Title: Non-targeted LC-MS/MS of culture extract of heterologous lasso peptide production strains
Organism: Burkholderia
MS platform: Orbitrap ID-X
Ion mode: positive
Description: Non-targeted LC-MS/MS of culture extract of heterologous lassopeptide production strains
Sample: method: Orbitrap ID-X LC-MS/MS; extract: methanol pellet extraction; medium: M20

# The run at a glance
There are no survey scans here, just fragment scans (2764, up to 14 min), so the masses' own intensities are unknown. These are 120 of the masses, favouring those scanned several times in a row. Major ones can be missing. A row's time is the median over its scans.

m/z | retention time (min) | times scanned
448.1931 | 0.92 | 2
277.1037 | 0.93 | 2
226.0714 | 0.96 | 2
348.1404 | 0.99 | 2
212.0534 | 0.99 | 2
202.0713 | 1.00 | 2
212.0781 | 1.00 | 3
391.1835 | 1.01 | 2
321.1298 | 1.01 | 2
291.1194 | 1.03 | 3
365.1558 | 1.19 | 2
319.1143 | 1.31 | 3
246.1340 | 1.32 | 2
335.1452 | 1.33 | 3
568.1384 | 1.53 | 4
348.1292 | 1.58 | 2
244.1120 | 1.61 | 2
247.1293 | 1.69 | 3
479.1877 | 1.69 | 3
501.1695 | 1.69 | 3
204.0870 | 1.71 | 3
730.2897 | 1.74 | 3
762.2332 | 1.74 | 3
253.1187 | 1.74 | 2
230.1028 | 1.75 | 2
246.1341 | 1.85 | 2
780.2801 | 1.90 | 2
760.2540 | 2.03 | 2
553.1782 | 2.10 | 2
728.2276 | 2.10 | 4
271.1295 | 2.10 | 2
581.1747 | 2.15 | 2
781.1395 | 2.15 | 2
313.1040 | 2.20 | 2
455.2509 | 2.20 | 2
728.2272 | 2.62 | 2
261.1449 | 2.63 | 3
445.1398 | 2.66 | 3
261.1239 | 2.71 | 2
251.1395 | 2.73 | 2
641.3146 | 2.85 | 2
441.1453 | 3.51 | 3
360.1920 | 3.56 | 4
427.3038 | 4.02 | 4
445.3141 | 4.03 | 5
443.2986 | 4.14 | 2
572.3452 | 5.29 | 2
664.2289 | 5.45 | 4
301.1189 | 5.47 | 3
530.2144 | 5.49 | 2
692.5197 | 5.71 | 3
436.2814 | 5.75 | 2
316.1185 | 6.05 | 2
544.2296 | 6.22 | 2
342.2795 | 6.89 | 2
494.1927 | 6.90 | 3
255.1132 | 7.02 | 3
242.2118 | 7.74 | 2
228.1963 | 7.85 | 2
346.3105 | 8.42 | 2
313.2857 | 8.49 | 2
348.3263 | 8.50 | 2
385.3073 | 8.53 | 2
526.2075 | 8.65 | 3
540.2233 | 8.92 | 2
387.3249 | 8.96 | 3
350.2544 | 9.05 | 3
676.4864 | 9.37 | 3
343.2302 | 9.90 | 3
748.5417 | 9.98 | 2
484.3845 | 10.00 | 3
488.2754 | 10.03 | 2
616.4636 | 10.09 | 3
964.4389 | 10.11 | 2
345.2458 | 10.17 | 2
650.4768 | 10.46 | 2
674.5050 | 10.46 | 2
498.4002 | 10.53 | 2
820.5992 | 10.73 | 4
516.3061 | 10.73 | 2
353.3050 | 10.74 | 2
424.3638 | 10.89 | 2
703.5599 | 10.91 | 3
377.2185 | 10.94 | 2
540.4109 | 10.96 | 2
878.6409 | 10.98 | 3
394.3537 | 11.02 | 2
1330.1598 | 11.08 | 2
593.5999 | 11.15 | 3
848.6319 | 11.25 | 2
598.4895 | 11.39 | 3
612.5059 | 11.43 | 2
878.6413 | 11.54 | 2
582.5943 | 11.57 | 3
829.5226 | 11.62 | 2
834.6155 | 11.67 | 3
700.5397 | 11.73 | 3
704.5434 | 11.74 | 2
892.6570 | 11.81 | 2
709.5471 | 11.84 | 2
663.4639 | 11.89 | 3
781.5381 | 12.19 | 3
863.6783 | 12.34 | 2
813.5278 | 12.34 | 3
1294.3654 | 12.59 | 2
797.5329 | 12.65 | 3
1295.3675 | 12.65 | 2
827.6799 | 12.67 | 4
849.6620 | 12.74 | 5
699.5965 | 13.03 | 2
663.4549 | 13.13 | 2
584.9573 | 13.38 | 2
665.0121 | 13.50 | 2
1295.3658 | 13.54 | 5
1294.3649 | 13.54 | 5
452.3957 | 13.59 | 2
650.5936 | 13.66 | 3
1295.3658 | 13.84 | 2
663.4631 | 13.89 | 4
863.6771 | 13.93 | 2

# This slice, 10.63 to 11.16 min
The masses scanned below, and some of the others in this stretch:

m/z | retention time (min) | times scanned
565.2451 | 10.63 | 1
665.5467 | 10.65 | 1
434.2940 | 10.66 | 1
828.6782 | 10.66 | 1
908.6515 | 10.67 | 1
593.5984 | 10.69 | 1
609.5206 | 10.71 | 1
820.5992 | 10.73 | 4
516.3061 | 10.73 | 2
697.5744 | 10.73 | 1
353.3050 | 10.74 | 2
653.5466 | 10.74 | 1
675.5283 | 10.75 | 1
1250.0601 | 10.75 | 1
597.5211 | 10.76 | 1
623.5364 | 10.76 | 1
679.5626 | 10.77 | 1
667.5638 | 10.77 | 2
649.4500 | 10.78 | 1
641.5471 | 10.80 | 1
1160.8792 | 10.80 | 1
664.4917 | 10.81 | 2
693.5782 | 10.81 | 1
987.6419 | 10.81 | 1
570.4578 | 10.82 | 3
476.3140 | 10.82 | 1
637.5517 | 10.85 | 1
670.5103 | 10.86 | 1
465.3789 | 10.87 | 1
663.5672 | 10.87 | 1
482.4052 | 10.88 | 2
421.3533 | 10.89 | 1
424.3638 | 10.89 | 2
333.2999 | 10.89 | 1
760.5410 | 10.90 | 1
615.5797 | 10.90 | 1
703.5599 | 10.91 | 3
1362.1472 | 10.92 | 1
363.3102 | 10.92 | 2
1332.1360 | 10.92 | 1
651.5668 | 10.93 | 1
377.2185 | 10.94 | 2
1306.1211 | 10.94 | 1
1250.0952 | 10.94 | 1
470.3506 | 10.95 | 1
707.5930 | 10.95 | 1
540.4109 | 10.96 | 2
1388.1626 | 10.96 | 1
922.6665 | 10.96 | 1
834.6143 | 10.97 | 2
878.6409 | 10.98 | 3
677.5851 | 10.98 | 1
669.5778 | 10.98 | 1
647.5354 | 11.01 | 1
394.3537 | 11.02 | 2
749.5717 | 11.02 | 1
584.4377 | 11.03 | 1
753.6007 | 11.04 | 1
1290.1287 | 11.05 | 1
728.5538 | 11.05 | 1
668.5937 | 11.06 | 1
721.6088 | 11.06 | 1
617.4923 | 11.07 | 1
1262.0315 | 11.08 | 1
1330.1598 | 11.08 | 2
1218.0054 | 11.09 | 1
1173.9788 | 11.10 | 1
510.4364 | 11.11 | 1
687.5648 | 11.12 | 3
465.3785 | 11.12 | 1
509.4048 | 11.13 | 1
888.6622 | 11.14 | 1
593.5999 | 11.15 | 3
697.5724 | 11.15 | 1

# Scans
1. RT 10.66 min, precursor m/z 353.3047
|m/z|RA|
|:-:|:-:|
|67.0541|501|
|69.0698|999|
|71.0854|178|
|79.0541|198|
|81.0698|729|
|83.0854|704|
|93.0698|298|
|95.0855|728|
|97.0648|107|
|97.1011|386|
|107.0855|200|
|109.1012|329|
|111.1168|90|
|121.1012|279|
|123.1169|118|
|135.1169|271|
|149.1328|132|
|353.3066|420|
Probably MG 19:1, C22H42O4, as [M+H-H2O]+.
Annotated peaks:
  67.0541 = C5H7+
  69.0698 = C5H9+
  71.0854 = C5H11+
  79.0541 = C6H7+
  81.0698 = C6H9+
  83.0854 = C6H11+
  93.0698 = C7H9+
  95.0855 = C7H11+
  97.0648 = C6H9O+
  97.1011 = C7H13+
  107.0855 = C8H11+
  109.1012 = C8H13+
  111.1168 = C8H15+
  121.1012 = C9H13+
  123.1169 = C9H15+
  135.1169 = C10H15+
  149.1328 = C11H17+
  353.3066 = C22H41O3+ precursor

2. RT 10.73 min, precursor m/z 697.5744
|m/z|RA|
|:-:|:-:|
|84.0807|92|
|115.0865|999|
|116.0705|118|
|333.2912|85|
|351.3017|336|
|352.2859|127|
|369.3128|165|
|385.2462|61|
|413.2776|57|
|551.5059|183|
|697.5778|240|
Ion C40H77N2O7+, likely [M+H]+ of C40H76N2O7; structure open.
Annotated peaks:
  84.0807 = C5H10N+
  115.0865 = C5H11N2O+
  116.0705 = C5H10NO2+
  333.2912 = C21H37N2O+
  351.3017 = C21H39N2O2+
  352.2859 = C21H38NO3+
  369.3128 = C21H41N2O3+
  551.5059 = C38H65NO+•
  697.5778 = C40H77N2O7+ precursor

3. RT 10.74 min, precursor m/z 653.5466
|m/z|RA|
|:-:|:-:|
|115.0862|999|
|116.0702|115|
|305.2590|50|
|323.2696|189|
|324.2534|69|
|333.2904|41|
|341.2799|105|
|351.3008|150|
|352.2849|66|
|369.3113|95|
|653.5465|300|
Ion C38H73N2O6+, likely [M+H]+ of C38H72N2O6; structure open.
Annotated peaks:
  115.0862 = C5H11N2O+
  116.0702 = C5H10NO2+
  305.2590 = C19H33N2O+
  323.2696 = C19H35N2O2+
  324.2534 = C19H34NO3+
  333.2904 = C21H37N2O+
  341.2799 = C19H37N2O3+
  351.3008 = C21H39N2O2+
  352.2849 = C21H38NO3+
  369.3113 = C21H41N2O3+
  653.5465 = C38H73N2O6+ precursor
Chance of each structure for C38H72N2O6 [M+H]+:
  CCCCCCCCCCCC(CC(=O)NC(CCCN)C(=O)O)OC(=O)CC(O)CCCCCCCC1CC1CCCCCC (in silico), p=0.10
  CCCCCCCCCCCC(CC(=O)NC(CCCN)C(=O)O)OC(=O)C(O)CCCCCCCCC1CC1CCCCCC (in silico), p=0.05
  none of these, p=0.85

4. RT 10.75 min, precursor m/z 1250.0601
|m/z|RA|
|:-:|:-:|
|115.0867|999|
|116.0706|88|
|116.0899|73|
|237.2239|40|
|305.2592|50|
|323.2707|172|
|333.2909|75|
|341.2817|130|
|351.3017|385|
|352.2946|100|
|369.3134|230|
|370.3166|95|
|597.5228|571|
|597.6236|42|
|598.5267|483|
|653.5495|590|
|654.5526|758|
Low-mass fragments fit 116.0706 C5H10NO2+, 115.0867 C5H11N2O+. No formula scored well. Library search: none.

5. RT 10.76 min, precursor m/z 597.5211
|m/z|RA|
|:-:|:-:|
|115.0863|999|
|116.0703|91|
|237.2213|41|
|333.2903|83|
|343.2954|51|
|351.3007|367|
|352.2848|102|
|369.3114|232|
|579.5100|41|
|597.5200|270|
Ion formula C35H69N2O5+; adduct and structure open.
Annotated peaks:
  115.0863 = C5H11N2O+
  116.0703 = C5H10NO2+
  237.2213 = C16H29O+
  343.2954 = C19H39N2O3+
  351.3007 = C21H39N2O2+
  352.2848 = C21H38NO3+
  369.3114 = C21H41N2O3+
  579.5100 = C35H67N2O4+ (loss of H2O)
  597.5200 = C35H69N2O5+ precursor

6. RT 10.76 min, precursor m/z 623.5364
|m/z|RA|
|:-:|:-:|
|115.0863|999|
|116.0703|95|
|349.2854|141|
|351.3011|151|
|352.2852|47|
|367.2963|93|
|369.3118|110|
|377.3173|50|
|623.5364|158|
Ion formula probably C37H71N2O5+.
Annotated peaks:
  115.0863 = C5H11N2O+
  116.0703 = C5H10NO2+
  349.2854 = C21H37N2O2+
  351.3011 = C21H39N2O2+
  352.2852 = C21H38NO3+
  367.2963 = C21H39N2O3+
  369.3118 = C21H41N2O3+
  377.3173 = C23H41N2O2+
  623.5364 = C37H71N2O5+ precursor

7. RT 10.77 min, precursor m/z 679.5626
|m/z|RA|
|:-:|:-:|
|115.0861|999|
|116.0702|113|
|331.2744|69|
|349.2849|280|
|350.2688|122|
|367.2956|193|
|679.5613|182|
Ion C40H75N2O6+, likely [M+H]+ of C40H74N2O6; structure open.
Annotated peaks:
  115.0861 = C5H11N2O+
  116.0702 = C5H10NO2+
  331.2744 = C21H35N2O+
  349.2849 = C21H37N2O2+
  350.2688 = C21H36NO3+
  367.2956 = C21H39N2O3+
  679.5613 = C40H75N2O6+ precursor

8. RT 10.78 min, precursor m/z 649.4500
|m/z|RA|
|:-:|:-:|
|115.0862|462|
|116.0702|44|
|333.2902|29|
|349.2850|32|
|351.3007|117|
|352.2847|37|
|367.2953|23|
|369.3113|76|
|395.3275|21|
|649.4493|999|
Ion formula probably C32H66NaO11+. This ion alone may not settle the call.

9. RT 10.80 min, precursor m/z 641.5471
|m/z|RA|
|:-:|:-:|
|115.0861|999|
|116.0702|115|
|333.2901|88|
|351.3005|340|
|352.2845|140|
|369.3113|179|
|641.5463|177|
Ion C37H73N2O6+, likely [M+H]+ of C37H72N2O6; structure open. Likely class: Carboxylic acids and derivatives.
Annotated peaks:
  115.0861 = C5H11N2O+
  116.0702 = C5H10NO2+
  333.2901 = C21H37N2O+
  351.3005 = C21H39N2O2+
  352.2845 = C21H38NO3+
  369.3113 = C21H41N2O3+
  641.5463 = C37H73N2O6+ precursor
Chance of each structure for C37H72N2O6 [M+H]+:
  CCCCCCCCCCCCCC(O)CC(=O)OC(CCCCCCCCCCCCC)CC(=O)NC(CCCN)C(=O)O (in silico), p=0.12
  CC(C)CCCCCCCCCCC(O)CC(=O)OC(CCCCCCCCCCC(C)C)CC(=O)NC(CCCN)C(=O)O (in silico), p=0.05
  none of these, p=0.83

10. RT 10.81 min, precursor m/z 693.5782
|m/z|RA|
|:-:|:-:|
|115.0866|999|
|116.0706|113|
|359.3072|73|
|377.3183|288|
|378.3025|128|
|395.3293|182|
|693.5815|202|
Ion C41H77N2O6+, likely [M+H]+ of C41H76N2O6; structure open.
Annotated peaks:
  115.0866 = C5H11N2O+
  116.0706 = C5H10NO2+
  359.3072 = C23H39N2O+
  377.3183 = C28H41+
  378.3025 = C26H38N2+•
  693.5815 = C41H77N2O6+ precursor

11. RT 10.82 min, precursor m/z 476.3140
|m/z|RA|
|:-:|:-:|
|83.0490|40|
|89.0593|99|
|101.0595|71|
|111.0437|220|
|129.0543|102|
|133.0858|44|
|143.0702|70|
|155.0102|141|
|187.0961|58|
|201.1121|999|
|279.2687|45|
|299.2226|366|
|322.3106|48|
Ion formula probably C24H47NO6P+. This ion alone may not settle the call.

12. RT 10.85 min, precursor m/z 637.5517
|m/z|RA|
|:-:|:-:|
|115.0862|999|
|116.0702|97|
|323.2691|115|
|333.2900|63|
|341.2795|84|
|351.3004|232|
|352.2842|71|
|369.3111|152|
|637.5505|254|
Ion formula C38H73N2O5+; adduct and structure open.
Annotated peaks:
  115.0862 = C5H11N2O+
  116.0702 = C5H10NO2+
  323.2691 = C19H35N2O2+
  333.2900 = C21H37N2O+
  341.2795 = C19H37N2O3+
  351.3004 = C21H39N2O2+
  352.2842 = C21H38NO3+
  369.3111 = C21H41N2O3+
  637.5505 = C38H73N2O5+ precursor

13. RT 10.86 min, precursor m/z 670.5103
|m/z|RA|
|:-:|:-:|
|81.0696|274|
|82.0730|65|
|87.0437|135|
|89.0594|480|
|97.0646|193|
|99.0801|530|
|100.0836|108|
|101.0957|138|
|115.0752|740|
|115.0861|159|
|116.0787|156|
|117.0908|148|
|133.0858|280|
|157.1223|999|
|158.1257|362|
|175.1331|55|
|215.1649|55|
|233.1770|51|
Ion C34H72NO11+, likely [M+NH4]+ of C34H68O11; structure open. This scan alone may not settle the call.
Annotated peaks:
  81.0696 = C6H9+
  87.0437 = C4H7O2+
  89.0594 = C4H9O2+
  97.0646 = C6H9O+
  99.0801 = C6H11O+
  101.0957 = C6H13O+
  115.0752 = C6H11O2+
  117.0908 = C6H13O2+
  133.0858 = C6H13O3+
  157.1223 = C9H17O2+
  175.1331 = C9H19O3+
  215.1649 = C12H23O3+

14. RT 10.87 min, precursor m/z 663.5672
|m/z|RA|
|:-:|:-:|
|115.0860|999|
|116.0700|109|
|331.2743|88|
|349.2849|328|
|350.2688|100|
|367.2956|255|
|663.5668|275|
Tentatively CCCCCCC=CC(CCCCCCC(=O)NC(CCCN)C(=O)O)OC(=O)CCCCCCCC=CCCCCCCCCC or a related isomer (C40H74N2O5, [M+H]+).
Annotated peaks:
  115.0860 = C5H11N2O+
  116.0700 = C5H10NO2+
  331.2743 = C21H35N2O+
  349.2849 = C21H37N2O2+
  350.2688 = C21H36NO3+
  367.2956 = C21H39N2O3+
  663.5668 = C40H75N2O5+ precursor
Chance of each structure for C40H74N2O5 [M+H]+:
  CCCCCCC=CC(CCCCCCC(=O)NC(CCCN)C(=O)O)OC(=O)CCCCCCCC=CCCCCCCCCC, p=0.41
  CCCC=CCC=CCCCCCCCC(=O)OC(CCCCCCCCCC)CCCCCCCC(=O)NC(CCCN)C(=O)O, p=0.03
  CCCCCCC=CCC=CCCCCCCCCCC(=O)OC(CCCCCC)CCCCCCC(=O)NC(CCCN)C(=O)O, p=0.03
  none of these, p=0.53

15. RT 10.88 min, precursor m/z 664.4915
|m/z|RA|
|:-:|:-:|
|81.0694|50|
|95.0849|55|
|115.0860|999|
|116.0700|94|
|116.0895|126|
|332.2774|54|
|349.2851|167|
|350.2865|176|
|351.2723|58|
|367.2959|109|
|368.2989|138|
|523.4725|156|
Ion formula probably C37H66N3O7+.
Annotated peaks:
  81.0694 = C6H9+
  95.0849 = C7H11+
  115.0860 = C5H11N2O+
  116.0700 = C5H10NO2+
  349.2851 = C21H37N2O2+
  367.2959 = C21H39N2O3+
  523.4725 = C33H63O4+

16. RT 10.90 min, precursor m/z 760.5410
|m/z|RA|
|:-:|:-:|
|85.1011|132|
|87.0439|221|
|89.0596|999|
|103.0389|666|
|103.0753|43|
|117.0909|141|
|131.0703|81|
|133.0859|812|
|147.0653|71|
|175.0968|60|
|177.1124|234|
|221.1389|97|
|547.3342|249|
Ion C37H78NO14+, likely [M+NH4]+ of C37H74O14; structure open.
Annotated peaks:
  85.1011 = C6H13+
  87.0439 = C4H7O2+
  89.0596 = C4H9O2+
  103.0389 = C4H7O3+
  103.0753 = C5H11O2+
  117.0909 = C6H13O2+
  131.0703 = C6H11O3+
  133.0859 = C6H13O3+
  147.0653 = C6H11O4+
  175.0968 = C8H15O4+
  177.1124 = C8H17O4+
  221.1389 = C10H21O5+
  547.3342 = C24H51O13+

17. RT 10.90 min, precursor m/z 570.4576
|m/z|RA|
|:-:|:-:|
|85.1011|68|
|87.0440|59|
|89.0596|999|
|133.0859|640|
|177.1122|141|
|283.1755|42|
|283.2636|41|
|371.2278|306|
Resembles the [M+NH4]+ spectrum of Polidocanol (CCCCCCCCCCCCOCCOCCOCCOCCOCCOCCOCCOCCOCCO, m/z 600.4681); the precursor differs by -CH2O. Formula C29H60O9, [M+NH4]+. The link is tentative.
Annotated peaks:
  85.1011 = C6H13+
  87.0440 = C4H7O2+
  89.0596 = C4H9O2+
  133.0859 = C6H13O3+
  177.1122 = C8H17O4+
  283.1755 = C12H27O7+
  371.2278 = C16H35O9+

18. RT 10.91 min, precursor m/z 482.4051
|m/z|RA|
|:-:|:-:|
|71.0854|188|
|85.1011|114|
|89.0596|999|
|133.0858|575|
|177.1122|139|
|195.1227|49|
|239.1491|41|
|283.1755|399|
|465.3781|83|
Ion C25H56NO7+, likely [M+NH4]+ of C25H52O7; structure open.
Annotated peaks:
  71.0854 = C5H11+
  85.1011 = C6H13+
  195.1227 = C8H19O5+
  239.1491 = C10H23O6+
  283.1755 = C12H27O7+
  465.3781 = C25H53O7+ (loss of NH3)
Chance of each structure for C25H52O7 [M+NH4]+:
  CCCCCCCCCCCCCOCCOCCOCCOCCOCCOCCO, p=0.28
  CCCCCCCCCCCC(C)OCCOCCOCCOCCOCCOCCO (in silico), p=0.06
  none of these, p=0.66

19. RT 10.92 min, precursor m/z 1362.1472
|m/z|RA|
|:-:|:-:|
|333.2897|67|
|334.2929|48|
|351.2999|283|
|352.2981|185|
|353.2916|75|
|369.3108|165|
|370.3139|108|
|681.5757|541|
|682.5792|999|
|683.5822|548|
Ion formula probably C80H153N4O12+. This ion alone may not settle the call. Much of the strong signal is not assigned to this ion.

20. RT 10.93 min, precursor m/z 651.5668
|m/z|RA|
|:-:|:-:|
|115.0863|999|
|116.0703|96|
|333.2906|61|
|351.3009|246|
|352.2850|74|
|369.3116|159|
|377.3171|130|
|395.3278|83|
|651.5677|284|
Ion C39H75N2O5+, likely [M+H]+ of C39H74N2O5; structure open. Likely class: Carboxylic acids and derivatives.
Annotated peaks:
  115.0863 = C5H11N2O+
  116.0703 = C5H10NO2+
  333.2906 = C21H37N2O+
  351.3009 = C21H39N2O2+
  352.2850 = C21H38NO3+
  369.3116 = C21H41N2O3+
  377.3171 = C23H41N2O2+
  395.3278 = C23H43N2O3+
  651.5677 = C39H75N2O5+ precursor
Chance of each structure for C39H74N2O5 [M+H]+:
  CCCCCCCCC=CCCCCCCCC(=O)OC(CCCCCCCCCCCCC)CC(=O)NC(CCCN)C(=O)O (in silico), p=0.09
  CCCCCCCCC=CCCCCCCCC(=O)OC(CCCCCCCC)CCCCCCC(=O)NC(CCCN)C(=O)O, p=0.07
  none of these, p=0.84

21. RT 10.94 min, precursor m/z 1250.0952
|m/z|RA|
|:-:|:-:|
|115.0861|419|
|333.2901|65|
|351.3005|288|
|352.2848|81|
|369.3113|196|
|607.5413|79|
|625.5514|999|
Ion formula C74H145N4O10+; adduct and structure open. This ion alone may not settle the call. Much of the strong signal is not assigned to this ion.

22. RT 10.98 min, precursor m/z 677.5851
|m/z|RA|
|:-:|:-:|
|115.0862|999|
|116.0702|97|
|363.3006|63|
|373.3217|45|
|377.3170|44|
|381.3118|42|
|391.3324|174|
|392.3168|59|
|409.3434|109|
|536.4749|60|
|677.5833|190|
Ion C41H77N2O5+, likely [M+H]+ of C41H76N2O5; structure open.
Annotated peaks:
  115.0862 = C5H11N2O+
  116.0702 = C5H10NO2+
  363.3006 = C22H39N2O2+
  373.3217 = C24H41N2O+
  377.3170 = C23H41N2O2+
  381.3118 = C22H41N2O3+
  391.3324 = C24H43N2O2+
  392.3168 = C24H42NO3+
  409.3434 = C24H45N2O3+
  677.5833 = C41H77N2O5+ precursor
Chance of each structure for C41H76N2O5 [M+H]+:
  CCCCCCCCC=CCCCCCCCC(=O)OC(C=CCCCCCCCC)CCCCCCC(=O)NC(CCCN)C(=O)O, p=0.06
  CCCCCCCCC=CCCCCCCCC(=O)OC(CCCCCC=CCCCCCCCC)CC(=O)NC(CCCN)C(=O)O (in silico), p=0.05
  none of these, p=0.89

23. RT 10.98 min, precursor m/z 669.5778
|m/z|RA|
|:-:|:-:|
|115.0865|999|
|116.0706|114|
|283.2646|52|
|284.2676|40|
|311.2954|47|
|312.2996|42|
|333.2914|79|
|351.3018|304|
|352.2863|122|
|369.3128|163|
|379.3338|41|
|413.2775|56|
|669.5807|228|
Ion formula probably C39H77N2O6+. This ion alone may not settle the call.
Annotated peaks:
  115.0865 = C5H11N2O+
  116.0706 = C5H10NO2+
  311.2954 = C20H39O2+
  333.2914 = C21H37N2O+
  351.3018 = C21H39N2O2+
  352.2863 = C24H36N2+•
  369.3128 = C21H41N2O3+
  669.5807 = C39H77N2O6+ precursor

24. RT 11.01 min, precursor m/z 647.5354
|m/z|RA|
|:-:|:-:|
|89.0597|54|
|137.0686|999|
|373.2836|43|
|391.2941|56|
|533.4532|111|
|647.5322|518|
Ion C37H72N2NaO5+, likely [M+Na]+ of C37H72N2O5; structure open. Likely class: Carboxylic acids and derivatives.
Annotated peaks:
  137.0686 = C5H10N2NaO+
  373.2836 = C21H38N2NaO2+
  391.2941 = C21H40N2NaO3+
  533.4532 = C32H62NaO4+
  647.5322 = C37H72N2NaO5+ precursor

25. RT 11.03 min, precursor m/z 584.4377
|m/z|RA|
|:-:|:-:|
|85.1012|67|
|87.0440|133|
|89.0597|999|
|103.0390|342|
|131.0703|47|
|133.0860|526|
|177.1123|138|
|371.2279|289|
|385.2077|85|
Tentatively CCCCCCCCCCCCCOCCOCCOCCOCCOCCOCCOCCOCC(=O)O or a related isomer (C29H58O10, [M+NH4]+).
Annotated peaks:
  85.1012 = C6H13+
  87.0440 = C4H7O2+
  89.0597 = C4H9O2+
  103.0390 = C4H7O3+
  131.0703 = C6H11O3+
  133.0860 = C6H13O3+
  177.1123 = C8H17O4+
  371.2279 = C16H35O9+
  385.2077 = C16H33O10+
Chance of each structure for C29H58O10 [M+NH4]+:
  CCCCCCCCCCCCCOCCOCCOCCOCCOCCOCCOCCOCC(=O)O, p=0.41
  none of these, p=0.59

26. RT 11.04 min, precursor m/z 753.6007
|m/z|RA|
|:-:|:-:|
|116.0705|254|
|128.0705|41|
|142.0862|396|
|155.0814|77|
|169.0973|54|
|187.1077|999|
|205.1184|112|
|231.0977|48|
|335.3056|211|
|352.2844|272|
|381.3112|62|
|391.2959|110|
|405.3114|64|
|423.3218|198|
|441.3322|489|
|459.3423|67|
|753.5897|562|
Candidate ion formulas, none certain: C43H81N2O8+, score 0.62. Under C43H81N2O8+: peaks explained: 459.3423 C24H47N2O6+, 441.3322 C24H45N2O5+, 423.3218 C24H43N2O4+, 405.3114 C24H41N2O3+, 391.2959 C23H39N2O3+, 381.3112 C22H41N2O3+, 352.2844 C21H38NO3+, 335.3056 C21H39N2O+, 231.0977 C9H15N2O5+, 205.1184 C8H17N2O4+, 187.1077 C8H15N2O3+, 169.0973 C8H13N2O2+, 155.0814 C7H11N2O2+, 142.0862 C7H12NO2+, 128.0705 C6H10NO2+, 116.0705 C5H10NO2+. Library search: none.

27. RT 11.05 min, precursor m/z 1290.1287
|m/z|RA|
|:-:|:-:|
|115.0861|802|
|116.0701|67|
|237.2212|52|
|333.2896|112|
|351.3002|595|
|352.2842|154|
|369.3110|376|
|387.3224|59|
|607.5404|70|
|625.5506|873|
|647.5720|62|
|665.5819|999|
Low-mass fragments fit 116.0701 C5H10NO2+, 115.0861 C5H11N2O+. No formula scored well. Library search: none.

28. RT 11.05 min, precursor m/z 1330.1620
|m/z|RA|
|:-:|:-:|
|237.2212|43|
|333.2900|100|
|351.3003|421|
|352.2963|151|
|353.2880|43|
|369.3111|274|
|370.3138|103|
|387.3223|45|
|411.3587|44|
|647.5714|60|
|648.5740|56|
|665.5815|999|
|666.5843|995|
Ion formula C80H153N4O10+; adduct and structure open. This ion alone may not settle the call. Much of the strong signal is not assigned to this ion.

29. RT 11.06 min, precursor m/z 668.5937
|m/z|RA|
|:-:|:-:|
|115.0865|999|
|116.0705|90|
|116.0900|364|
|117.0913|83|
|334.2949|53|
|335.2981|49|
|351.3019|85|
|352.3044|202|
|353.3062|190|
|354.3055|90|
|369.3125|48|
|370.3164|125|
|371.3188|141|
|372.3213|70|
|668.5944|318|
Low-mass fragments fit 116.0705 C5H10NO2+, 115.0865 C5H11N2O+. No formula scored well. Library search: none.

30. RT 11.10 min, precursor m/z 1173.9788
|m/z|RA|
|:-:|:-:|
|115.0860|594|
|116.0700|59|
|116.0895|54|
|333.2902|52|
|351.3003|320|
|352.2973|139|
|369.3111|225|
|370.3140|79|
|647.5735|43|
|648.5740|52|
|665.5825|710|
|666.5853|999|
Low-mass fragments fit 116.0700 C5H10NO2+, 115.0860 C5H11N2O+. No formula scored well. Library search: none.

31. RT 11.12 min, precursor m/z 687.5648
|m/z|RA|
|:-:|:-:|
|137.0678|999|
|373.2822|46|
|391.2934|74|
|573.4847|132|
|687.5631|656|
Ion C40H76N2NaO5+, likely [M+Na]+ of C40H76N2O5; structure open.
Annotated peaks:
  137.0678 = C5H10N2NaO+
  373.2822 = C21H38N2NaO2+
  391.2934 = C21H40N2NaO3+
  573.4847 = C35H66NaO4+
  687.5631 = C40H76N2NaO5+ precursor

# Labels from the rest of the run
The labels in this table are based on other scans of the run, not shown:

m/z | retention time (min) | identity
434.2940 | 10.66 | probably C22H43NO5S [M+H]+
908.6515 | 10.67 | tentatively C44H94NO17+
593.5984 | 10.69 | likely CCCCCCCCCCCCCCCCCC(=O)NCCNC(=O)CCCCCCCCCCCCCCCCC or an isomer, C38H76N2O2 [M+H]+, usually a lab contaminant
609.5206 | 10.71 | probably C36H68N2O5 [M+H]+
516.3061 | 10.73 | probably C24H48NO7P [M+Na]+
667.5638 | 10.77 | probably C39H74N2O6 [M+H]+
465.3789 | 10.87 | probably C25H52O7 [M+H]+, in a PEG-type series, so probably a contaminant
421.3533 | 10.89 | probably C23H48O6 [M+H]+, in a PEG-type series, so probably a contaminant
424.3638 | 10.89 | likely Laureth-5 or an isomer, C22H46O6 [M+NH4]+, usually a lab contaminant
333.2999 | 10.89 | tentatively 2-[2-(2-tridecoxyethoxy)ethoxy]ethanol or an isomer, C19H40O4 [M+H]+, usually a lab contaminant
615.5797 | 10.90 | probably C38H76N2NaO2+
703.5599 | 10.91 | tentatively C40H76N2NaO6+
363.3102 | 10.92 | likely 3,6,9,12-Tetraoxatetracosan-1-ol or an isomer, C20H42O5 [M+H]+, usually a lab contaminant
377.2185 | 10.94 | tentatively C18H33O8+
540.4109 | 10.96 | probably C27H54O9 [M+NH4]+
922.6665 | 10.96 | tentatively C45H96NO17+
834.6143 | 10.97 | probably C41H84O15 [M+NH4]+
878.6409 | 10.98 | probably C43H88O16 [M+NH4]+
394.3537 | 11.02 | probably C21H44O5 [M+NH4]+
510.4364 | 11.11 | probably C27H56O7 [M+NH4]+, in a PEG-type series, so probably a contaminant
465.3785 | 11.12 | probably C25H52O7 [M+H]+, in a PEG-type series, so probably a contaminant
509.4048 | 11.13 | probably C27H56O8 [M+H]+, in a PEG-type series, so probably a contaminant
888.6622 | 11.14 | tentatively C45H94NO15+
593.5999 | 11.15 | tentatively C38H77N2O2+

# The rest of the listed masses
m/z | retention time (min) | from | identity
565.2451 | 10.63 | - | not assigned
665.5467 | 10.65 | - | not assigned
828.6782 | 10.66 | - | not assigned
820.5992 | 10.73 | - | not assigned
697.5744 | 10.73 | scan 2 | probably C40H76N2O7 [M+H]+
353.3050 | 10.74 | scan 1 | likely MG 19:1, C22H42O4 [M+H-H2O]+
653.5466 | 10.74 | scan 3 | probably C38H72N2O6 [M+H]+
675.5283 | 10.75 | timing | probably [M+Na]+ of the molecule that gives 653.5466 (C38H72N2O6)
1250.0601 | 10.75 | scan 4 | not assigned
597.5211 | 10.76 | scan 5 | C35H69N2O5+
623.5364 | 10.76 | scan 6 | tentatively C37H71N2O5+
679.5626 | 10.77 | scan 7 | probably C40H74N2O6 [M+H]+
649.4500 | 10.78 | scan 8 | tentatively C32H66NaO11+
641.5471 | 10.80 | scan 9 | probably C37H72N2O6 [M+H]+
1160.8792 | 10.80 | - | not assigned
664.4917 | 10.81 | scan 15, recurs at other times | tentatively C37H66N3O7+ (perhaps background, or a peak's tail)
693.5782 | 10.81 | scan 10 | probably C41H76N2O6 [M+H]+
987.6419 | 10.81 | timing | probably [2M+H]+ of the molecule that gives 516.3061 (C24H48NO7P)
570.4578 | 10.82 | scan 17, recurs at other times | probably C29H60O9 [M+NH4]+ (perhaps background, or a peak's tail)
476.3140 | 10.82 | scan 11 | tentatively C24H47NO6P+
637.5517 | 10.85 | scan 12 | C38H73N2O5+
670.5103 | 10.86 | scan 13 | probably C34H68O11 [M+NH4]+
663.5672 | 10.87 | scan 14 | tentatively CCCCCCC=CC(CCCCCCC(=O)NC(CCCN)C(=O)O)OC(=O)CCCCCCCC=CCCCCCCCCC or an isomer, C40H74N2O5 [M+H]+
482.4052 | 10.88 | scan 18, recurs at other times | probably C25H52O7 [M+NH4]+ (perhaps background, or a peak's tail)
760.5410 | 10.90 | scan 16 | probably C37H74O14 [M+NH4]+
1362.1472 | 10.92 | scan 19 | tentatively C80H153N4O12+ (the spectrum may be mixed)
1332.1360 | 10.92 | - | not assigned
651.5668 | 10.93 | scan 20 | probably C39H74N2O5 [M+H]+
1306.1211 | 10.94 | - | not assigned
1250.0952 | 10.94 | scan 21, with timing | probably [2M+H]+ of the molecule that gives 647.5354 (C37H72N2O5)
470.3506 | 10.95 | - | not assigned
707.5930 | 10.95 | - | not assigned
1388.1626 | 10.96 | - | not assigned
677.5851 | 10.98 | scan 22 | probably C41H76N2O5 [M+H]+
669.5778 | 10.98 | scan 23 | tentatively C39H77N2O6+
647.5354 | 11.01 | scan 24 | probably C37H72N2O5 [M+Na]+
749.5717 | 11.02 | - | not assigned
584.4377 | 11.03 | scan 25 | tentatively CCCCCCCCCCCCCOCCOCCOCCOCCOCCOCCOCCOCC(=O)O or an isomer, C29H58O10 [M+NH4]+, usually a lab contaminant
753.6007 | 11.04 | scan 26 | not assigned
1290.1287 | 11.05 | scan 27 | not assigned
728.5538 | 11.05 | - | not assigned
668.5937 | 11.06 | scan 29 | not assigned
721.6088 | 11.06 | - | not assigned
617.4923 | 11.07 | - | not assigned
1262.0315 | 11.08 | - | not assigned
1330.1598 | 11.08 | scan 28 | probably C80H153N4O10+ (the spectrum may be mixed)
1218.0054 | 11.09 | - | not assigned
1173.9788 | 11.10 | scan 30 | not assigned
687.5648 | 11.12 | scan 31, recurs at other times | probably C40H76N2O5 [M+Na]+ (perhaps background, or a peak's tail)
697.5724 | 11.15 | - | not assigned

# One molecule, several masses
- At 10.73 min, 2 masses probably come from one molecule, C24H48NO7P: 516.3061 [M+Na]+ and 987.6419 [2M+H]+.
- At 10.74 min, 2 masses probably come from one molecule, C38H72N2O6: 653.5466 [M+H]+ and 675.5283 [M+Na]+.
- At 11.01 min, 2 masses probably come from one molecule, C37H72N2O5: 647.5354 [M+Na]+ and 1250.0952 [2M+H]+.